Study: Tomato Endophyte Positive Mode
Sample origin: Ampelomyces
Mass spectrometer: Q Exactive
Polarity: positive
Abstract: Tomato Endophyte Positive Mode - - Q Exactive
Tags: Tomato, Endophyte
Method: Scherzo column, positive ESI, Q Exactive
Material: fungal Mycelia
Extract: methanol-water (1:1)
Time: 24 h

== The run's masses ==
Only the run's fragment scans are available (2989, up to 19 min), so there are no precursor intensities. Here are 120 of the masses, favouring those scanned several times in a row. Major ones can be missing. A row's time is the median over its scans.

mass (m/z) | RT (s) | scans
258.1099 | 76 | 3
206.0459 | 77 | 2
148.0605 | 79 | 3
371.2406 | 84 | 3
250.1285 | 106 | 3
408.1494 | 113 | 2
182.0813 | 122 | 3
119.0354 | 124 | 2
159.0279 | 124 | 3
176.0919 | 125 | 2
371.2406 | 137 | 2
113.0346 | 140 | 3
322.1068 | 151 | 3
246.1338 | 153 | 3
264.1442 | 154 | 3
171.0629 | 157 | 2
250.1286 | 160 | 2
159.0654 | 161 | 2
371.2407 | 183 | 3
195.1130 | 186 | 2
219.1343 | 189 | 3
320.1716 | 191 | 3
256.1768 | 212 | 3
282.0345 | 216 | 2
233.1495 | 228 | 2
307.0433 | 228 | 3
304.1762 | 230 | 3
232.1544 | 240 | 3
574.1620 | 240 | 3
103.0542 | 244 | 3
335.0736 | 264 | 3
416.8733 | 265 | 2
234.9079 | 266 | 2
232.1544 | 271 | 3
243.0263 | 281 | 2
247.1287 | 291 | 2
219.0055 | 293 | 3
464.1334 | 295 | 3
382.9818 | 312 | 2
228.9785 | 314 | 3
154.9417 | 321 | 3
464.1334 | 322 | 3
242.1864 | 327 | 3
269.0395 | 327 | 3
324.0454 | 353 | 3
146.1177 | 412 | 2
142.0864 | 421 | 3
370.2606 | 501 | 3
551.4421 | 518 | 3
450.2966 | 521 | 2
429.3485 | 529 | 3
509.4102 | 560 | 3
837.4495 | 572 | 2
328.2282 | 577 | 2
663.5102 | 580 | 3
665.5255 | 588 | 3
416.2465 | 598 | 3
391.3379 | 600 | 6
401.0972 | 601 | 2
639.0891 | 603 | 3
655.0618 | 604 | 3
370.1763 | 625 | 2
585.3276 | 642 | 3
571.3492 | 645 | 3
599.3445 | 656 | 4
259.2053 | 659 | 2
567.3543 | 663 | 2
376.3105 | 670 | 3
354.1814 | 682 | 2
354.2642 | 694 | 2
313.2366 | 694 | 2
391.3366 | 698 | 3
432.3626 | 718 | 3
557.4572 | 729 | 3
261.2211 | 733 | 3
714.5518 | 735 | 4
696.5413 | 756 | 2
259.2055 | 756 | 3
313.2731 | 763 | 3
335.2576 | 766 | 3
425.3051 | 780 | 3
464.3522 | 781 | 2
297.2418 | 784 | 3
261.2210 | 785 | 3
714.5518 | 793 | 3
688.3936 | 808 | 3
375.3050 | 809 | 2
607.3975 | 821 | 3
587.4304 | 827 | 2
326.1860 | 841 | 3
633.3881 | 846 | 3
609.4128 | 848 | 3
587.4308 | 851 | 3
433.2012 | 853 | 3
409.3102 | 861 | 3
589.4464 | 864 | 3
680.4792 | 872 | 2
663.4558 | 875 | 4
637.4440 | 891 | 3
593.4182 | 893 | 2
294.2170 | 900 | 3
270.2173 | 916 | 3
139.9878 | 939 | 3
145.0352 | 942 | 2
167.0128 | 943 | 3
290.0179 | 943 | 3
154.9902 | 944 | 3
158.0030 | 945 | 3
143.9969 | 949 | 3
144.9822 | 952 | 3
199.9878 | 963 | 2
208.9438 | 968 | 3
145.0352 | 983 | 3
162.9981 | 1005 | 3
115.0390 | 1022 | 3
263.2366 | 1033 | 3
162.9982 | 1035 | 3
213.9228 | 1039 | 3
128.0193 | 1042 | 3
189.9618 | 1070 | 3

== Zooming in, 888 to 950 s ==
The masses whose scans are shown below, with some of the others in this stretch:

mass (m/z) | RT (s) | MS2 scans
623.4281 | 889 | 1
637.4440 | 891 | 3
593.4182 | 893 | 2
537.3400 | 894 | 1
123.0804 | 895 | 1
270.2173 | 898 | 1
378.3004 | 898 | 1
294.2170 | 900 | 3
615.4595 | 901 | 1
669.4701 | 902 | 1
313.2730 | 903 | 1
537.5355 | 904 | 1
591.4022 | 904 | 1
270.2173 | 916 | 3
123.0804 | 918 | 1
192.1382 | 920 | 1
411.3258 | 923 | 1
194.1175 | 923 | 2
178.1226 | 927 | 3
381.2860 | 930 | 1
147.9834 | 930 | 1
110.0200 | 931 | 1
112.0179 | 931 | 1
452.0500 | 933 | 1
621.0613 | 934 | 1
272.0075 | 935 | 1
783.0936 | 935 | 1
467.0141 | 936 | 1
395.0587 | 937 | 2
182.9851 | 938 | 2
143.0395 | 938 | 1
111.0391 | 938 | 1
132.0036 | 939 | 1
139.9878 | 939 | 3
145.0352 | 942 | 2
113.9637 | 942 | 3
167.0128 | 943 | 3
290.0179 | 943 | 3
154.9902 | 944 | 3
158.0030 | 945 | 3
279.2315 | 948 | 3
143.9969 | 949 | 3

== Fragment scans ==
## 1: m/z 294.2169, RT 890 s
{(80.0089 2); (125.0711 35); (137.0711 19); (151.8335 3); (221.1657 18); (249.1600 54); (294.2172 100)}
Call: Neutral losses: C2H7N to 249.1600. Fragments with one fitting formula: 137.0711 C7H9N2O+, 125.0711 C6H9N2O+. Formula candidates: C16H28N3O2+, score 0.39. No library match.

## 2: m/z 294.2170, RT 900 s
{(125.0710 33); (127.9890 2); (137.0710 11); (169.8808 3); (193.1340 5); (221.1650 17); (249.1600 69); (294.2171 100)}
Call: Neutral losses: C2H7N to 249.1600. Formula candidates: C16H28N3O2+, score 0.66. If C16H28N3O2+: assigned product ions: 249.1600 C14H21N2O2+, 221.1650 C13H21N2O+, 193.1340 C11H17N2O+, 137.0710 C7H9N2O+, 125.0710 C6H9N2O+. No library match.

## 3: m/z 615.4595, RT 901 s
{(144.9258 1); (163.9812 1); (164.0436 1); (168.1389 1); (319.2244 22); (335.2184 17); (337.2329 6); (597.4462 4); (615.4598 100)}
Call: Tentative composition C36H64NaO6+. (p = 0.53).
Peak formulas, by exact mass:
615.4598 precursor
335.2184 C18H32NaO4+
319.2244 C18H32NaO3+

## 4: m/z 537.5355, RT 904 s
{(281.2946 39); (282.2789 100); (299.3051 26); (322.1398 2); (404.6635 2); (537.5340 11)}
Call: [M+H]+ of C34H68N2O2; probably N-[2-(hexadecanoylamino)ethyl]hexadecanamide, CCCCCCCCCCCCCCCC(=O)NCCNC(=O)CCCCCCCCCCCCCCC or a near isomer. (p = 0.73). Likely class: Fatty Acyls.
Peak formulas, by exact mass:
537.5340 precursor
299.3051 C18H39N2O+
282.2789 C18H36NO+
281.2946 C18H37N2+

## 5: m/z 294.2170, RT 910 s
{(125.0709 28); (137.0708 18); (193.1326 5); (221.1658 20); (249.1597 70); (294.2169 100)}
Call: Neutral losses: C2H7N to 249.1597. Formula candidates: C16H28N3O2+, score 0.52. If C16H28N3O2+: fragment formulas: 249.1597 C14H21N2O2+, 221.1658 C13H21N2O+, 137.0708 C7H9N2O+, 125.0709 C6H9N2O+. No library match.

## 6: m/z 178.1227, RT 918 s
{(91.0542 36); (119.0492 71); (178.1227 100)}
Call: Composition C11H16NO+; not identified further. (p = 1.00).
Peak formulas, by exact mass:
178.1227 precursor
119.0492 C8H7O+ loss of C3H9N
91.0542 C7H7+ loss of C4H9NO
Possible structures for C11H16NO [M]+ (probability):
trimethyl(phenacyl)azanium, C[N+](C)(C)CC(=O)c1ccccc1: 0.28
(2-formylphenyl)methyl-trimethylazanium, C[N+](C)(C)Cc1ccccc1C=O: 0.18
[(E)-2-(4-hydroxyphenyl)ethenyl]-trimethylazanium, C[N+](C)(C)C=Cc1ccc(O)cc1: 0.13
trimethyl-(4-methylbenzoyl)azanium, Cc1ccc(C(=O)[N+](C)(C)C)cc1: 0.05
other: 0.36

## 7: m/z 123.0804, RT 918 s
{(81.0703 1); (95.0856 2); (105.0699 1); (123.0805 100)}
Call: C8H11O+; most likely C8H10O as [M+H]+. No structure assigned. (p = 0.89).
Peak formulas, by exact mass:
123.0805 precursor
105.0699 C8H9+ loss of H2O
95.0856 C7H11+ loss of CO
81.0703 C6H9+ loss of C2H2O
Possible structures for C8H10O [M+H]+ (probability):
4,5-dimethylbicyclo[3.1.0]hex-3-en-2-one, CC1=CC(=O)C2CC12C: 0.24
bicyclo[3.1.1]hept-3-ene-1-carbaldehyde, O=CC12CC=CC(C1)C2: 0.08
octa-3,4,6-trien-2-one, CC=CC=C=CC(C)=O: 0.05
other: 0.63

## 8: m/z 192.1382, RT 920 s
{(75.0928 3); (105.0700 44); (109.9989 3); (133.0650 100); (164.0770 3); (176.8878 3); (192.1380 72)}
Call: Composition C12H18NO+; not identified further. (p = 0.98).
Peak formulas, by exact mass:
192.1380 precursor
133.0650 C9H9O+ loss of C3H9N
105.0700 C8H9+ loss of C4H9NO

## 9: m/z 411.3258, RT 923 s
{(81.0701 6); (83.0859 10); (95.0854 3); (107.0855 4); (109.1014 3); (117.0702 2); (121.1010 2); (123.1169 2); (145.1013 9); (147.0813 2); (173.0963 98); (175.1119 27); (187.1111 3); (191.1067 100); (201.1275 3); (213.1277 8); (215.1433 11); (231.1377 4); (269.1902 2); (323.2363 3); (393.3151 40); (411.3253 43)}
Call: Composition C28H43O2+; not identified further. (p = 1.00). Likely class: Steroids and steroid derivatives.
Peak formulas, by exact mass:
411.3253 precursor
393.3151 C28H41O+ loss of H2O
215.1433 C15H19O+
213.1277 C15H17O+
191.1067 C12H15O2+
175.1119 C12H15O+
173.0963 C12H13O+
145.1013 C11H13+
83.0859 C6H11+
81.0701 C6H9+

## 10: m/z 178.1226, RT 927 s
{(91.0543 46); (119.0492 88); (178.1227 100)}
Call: Composition C11H16NO+; not identified further. (p = 1.00).
Peak formulas, by exact mass:
178.1227 precursor
119.0492 C8H7O+ loss of C3H9N
91.0543 C7H7+ loss of C4H9NO
Possible structures for C11H16NO [M]+ (probability):
trimethyl(phenacyl)azanium, C[N+](C)(C)CC(=O)c1ccccc1: 0.28
(2-formylphenyl)methyl-trimethylazanium, C[N+](C)(C)Cc1ccccc1C=O: 0.18
[(E)-2-(4-hydroxyphenyl)ethenyl]-trimethylazanium, C[N+](C)(C)C=Cc1ccc(O)cc1: 0.13
trimethyl-(4-methylbenzoyl)azanium, Cc1ccc(C(=O)[N+](C)(C)C)cc1: 0.05
other: 0.36

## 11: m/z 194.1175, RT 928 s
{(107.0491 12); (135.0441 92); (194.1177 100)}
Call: Composition C11H16NO2+; not identified further. (p = 0.99).
Peak formulas, by exact mass:
194.1177 precursor
135.0441 C8H7O2+ loss of C3H9N
107.0491 C7H7O+ loss of C4H9NO

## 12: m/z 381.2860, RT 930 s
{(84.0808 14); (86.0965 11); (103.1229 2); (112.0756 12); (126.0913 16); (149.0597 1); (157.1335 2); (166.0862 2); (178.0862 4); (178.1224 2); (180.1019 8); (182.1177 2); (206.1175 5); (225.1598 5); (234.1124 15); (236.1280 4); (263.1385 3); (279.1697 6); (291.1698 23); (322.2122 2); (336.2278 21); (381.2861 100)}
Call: Neutral losses: C2H7N to 336.2278, C3H9N to 322.2122. Fragments with one fitting formula: 157.1335 C8H17N2O+, 126.0913 C7H12NO+, 112.0756 C6H10NO+, 103.1229 C5H15N2+, 86.0965 C5H12N+, 84.0808 C5H10N+. Possible markers: 86.0965 (leucine or isoleucine immonium), 84.0808 (lysine or pipecolate immonium). Formula candidates: C20H37N4O3+, score 0.17. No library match.

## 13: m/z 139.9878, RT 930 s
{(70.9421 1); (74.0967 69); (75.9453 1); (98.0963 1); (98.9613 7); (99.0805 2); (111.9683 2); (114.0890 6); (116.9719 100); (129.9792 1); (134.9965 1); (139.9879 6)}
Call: Likely inorganic or metal-containing ion. A better scan would help confirm this. (p = 0.78)

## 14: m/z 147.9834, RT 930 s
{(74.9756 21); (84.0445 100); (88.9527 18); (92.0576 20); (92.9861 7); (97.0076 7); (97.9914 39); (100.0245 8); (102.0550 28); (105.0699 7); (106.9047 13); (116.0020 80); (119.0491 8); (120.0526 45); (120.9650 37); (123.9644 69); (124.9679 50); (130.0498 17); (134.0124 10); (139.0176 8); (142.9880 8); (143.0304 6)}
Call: Likely inorganic or metal-containing ion. A better scan would help confirm this. (p = 0.78)

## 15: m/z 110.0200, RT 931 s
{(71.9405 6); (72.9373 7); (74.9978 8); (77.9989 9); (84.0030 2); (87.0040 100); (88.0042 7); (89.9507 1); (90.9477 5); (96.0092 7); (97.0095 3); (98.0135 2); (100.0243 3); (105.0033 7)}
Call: Likely inorganic or metal-containing ion. A better scan would help confirm this. (p = 0.90)

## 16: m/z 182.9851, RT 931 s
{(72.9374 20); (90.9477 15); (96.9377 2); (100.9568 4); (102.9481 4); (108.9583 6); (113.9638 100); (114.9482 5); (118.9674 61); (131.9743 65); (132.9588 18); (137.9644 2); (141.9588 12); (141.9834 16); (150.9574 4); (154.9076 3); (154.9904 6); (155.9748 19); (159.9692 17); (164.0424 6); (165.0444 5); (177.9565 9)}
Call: Likely inorganic or metal-containing ion. (p = 0.80)

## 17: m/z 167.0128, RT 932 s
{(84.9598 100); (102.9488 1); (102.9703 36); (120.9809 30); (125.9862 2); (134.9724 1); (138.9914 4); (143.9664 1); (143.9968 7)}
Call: Likely inorganic or metal-containing ion. (p = 0.80)

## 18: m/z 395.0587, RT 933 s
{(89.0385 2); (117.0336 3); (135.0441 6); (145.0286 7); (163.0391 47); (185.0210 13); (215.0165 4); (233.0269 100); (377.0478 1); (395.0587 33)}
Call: [M+Na]+ of C15H16O11; a weak lead is 2-O-caffeoylglucaric acid, O=C(C=Cc1ccc(O)c(O)c1)OC(C(=O)O)C(O)C(O)C(O)C(=O)O or something close to it. (p = 0.53). Likely class: Organooxygen compounds.
Peak formulas, by exact mass:
395.0587 precursor
233.0269 C6H10NaO8+
215.0165 C6H8NaO7+
185.0210 C9H6NaO3+
163.0391 C9H7O3+
145.0286 C9H5O2+
135.0441 C8H7O2+
Possible structures for C15H16O11 [M+Na]+ (probability):
2-O-caffeoylglucaric acid, O=C(C=Cc1ccc(O)c(O)c1)OC(C(=O)O)C(O)C(O)C(O)C(=O)O: 0.36
O=C(C=Cc1ccc(O)c(O)c1)OC(=O)C(O)C(O)C(O)C(O)C(=O)O: 0.04
other: 0.60

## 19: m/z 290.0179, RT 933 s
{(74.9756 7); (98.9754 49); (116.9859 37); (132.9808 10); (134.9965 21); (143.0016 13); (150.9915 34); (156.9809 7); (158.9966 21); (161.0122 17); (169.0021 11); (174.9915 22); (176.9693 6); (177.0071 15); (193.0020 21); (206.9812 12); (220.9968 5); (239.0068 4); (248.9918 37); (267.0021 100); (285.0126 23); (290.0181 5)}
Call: Likely metal adduct ion. (p = 0.70)

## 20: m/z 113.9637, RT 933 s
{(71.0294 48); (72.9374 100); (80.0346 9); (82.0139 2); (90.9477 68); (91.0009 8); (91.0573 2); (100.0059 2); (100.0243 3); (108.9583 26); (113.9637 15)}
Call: Reads as iron adduct ion (FeC2H4NO+). (p = 0.97)

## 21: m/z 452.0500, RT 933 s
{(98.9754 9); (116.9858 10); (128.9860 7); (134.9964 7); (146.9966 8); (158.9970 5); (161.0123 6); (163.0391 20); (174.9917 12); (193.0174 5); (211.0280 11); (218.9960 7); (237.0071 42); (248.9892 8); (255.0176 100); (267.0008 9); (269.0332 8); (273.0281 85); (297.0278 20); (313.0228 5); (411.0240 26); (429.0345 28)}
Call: Likely metal adduct ion. (p = 0.87)

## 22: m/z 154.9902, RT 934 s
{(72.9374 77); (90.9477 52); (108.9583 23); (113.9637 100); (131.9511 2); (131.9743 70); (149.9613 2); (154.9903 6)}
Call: Likely inorganic or metal-containing ion. (p = 0.80)

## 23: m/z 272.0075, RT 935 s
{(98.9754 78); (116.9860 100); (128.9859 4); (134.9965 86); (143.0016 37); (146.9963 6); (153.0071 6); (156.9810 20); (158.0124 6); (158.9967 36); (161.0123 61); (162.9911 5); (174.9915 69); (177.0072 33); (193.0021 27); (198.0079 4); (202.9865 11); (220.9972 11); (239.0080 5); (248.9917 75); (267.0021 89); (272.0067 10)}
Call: Likely metal adduct ion. (p = 0.88)

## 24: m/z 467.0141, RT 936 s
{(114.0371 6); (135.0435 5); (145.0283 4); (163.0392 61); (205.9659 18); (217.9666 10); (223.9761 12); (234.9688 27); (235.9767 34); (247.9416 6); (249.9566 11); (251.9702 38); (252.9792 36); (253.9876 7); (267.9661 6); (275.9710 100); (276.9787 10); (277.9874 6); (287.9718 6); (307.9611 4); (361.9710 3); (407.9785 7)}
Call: Likely inorganic or metal-containing ion. (p = 0.80)

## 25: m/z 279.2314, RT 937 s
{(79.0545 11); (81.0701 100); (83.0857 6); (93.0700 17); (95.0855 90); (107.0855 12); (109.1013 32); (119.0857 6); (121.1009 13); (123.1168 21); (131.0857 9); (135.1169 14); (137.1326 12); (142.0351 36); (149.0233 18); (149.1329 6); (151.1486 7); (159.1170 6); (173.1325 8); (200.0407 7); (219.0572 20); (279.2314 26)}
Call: Probably FA 18:3, C18H30O2, as [M+H]+. (p = 0.82).
Peak formulas, by exact mass:
279.2314 precursor
151.1486 C11H19+
149.1329 C11H17+
137.1326 C10H17+
135.1169 C10H15+
131.0857 C10H11+
123.1168 C9H15+
121.1009 C9H13+
119.0857 C9H11+
109.1013 C8H13+
107.0855 C8H11+
95.0855 C7H11+
93.0700 C7H9+
83.0857 C6H11+
81.0701 C6H9+
79.0545 C6H7+

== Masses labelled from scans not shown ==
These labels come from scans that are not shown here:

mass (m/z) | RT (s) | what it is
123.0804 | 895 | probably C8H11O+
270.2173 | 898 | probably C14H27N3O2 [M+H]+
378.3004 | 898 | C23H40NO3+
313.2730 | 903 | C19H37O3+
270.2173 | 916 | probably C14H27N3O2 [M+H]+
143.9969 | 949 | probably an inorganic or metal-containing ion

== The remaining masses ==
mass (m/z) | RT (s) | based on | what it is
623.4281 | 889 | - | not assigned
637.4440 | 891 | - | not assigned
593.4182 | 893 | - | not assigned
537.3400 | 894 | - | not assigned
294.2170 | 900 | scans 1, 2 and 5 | not assigned
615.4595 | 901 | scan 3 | tentatively C36H64NaO6+
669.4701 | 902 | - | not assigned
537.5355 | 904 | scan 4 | likely N-[2-(hexadecanoylamino)ethyl]hexadecanamide or an isomer, C34H68N2O2 [M+H]+, usually a lab contaminant
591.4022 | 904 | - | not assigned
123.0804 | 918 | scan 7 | probably C8H10O [M+H]+
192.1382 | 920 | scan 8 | C12H18NO+
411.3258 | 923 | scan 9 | C28H43O2+
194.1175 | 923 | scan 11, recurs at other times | C11H16NO2+ (perhaps background, or a peak's tail)
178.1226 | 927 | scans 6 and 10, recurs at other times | C11H16NO+ (perhaps background, or a peak's tail)
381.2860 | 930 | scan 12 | not assigned
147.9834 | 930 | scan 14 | probably an inorganic or metal-containing ion
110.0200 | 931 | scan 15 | probably an inorganic or metal-containing ion
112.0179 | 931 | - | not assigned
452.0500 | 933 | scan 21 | probably a metal adduct ion
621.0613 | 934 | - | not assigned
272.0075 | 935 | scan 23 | probably a metal adduct ion
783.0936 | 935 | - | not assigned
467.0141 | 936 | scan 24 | probably an inorganic or metal-containing ion
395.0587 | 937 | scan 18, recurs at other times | tentatively 2-O-caffeoylglucaric acid or an isomer, C15H16O11 [M+Na]+ (perhaps background, or a peak's tail)
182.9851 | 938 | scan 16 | probably an inorganic or metal-containing ion
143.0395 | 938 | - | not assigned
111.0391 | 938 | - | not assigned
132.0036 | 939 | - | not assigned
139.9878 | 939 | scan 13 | probably an inorganic or metal-containing ion
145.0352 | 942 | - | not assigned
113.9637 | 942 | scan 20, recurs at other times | probably an iron adduct ion (perhaps background, or a peak's tail)
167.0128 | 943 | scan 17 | probably an inorganic or metal-containing ion
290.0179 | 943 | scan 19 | probably a metal adduct ion
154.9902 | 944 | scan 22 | probably an inorganic or metal-containing ion
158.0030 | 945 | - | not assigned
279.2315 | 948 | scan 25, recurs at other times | likely FA 18:3, C18H30O2 [M+H]+ (perhaps background, or a peak's tail)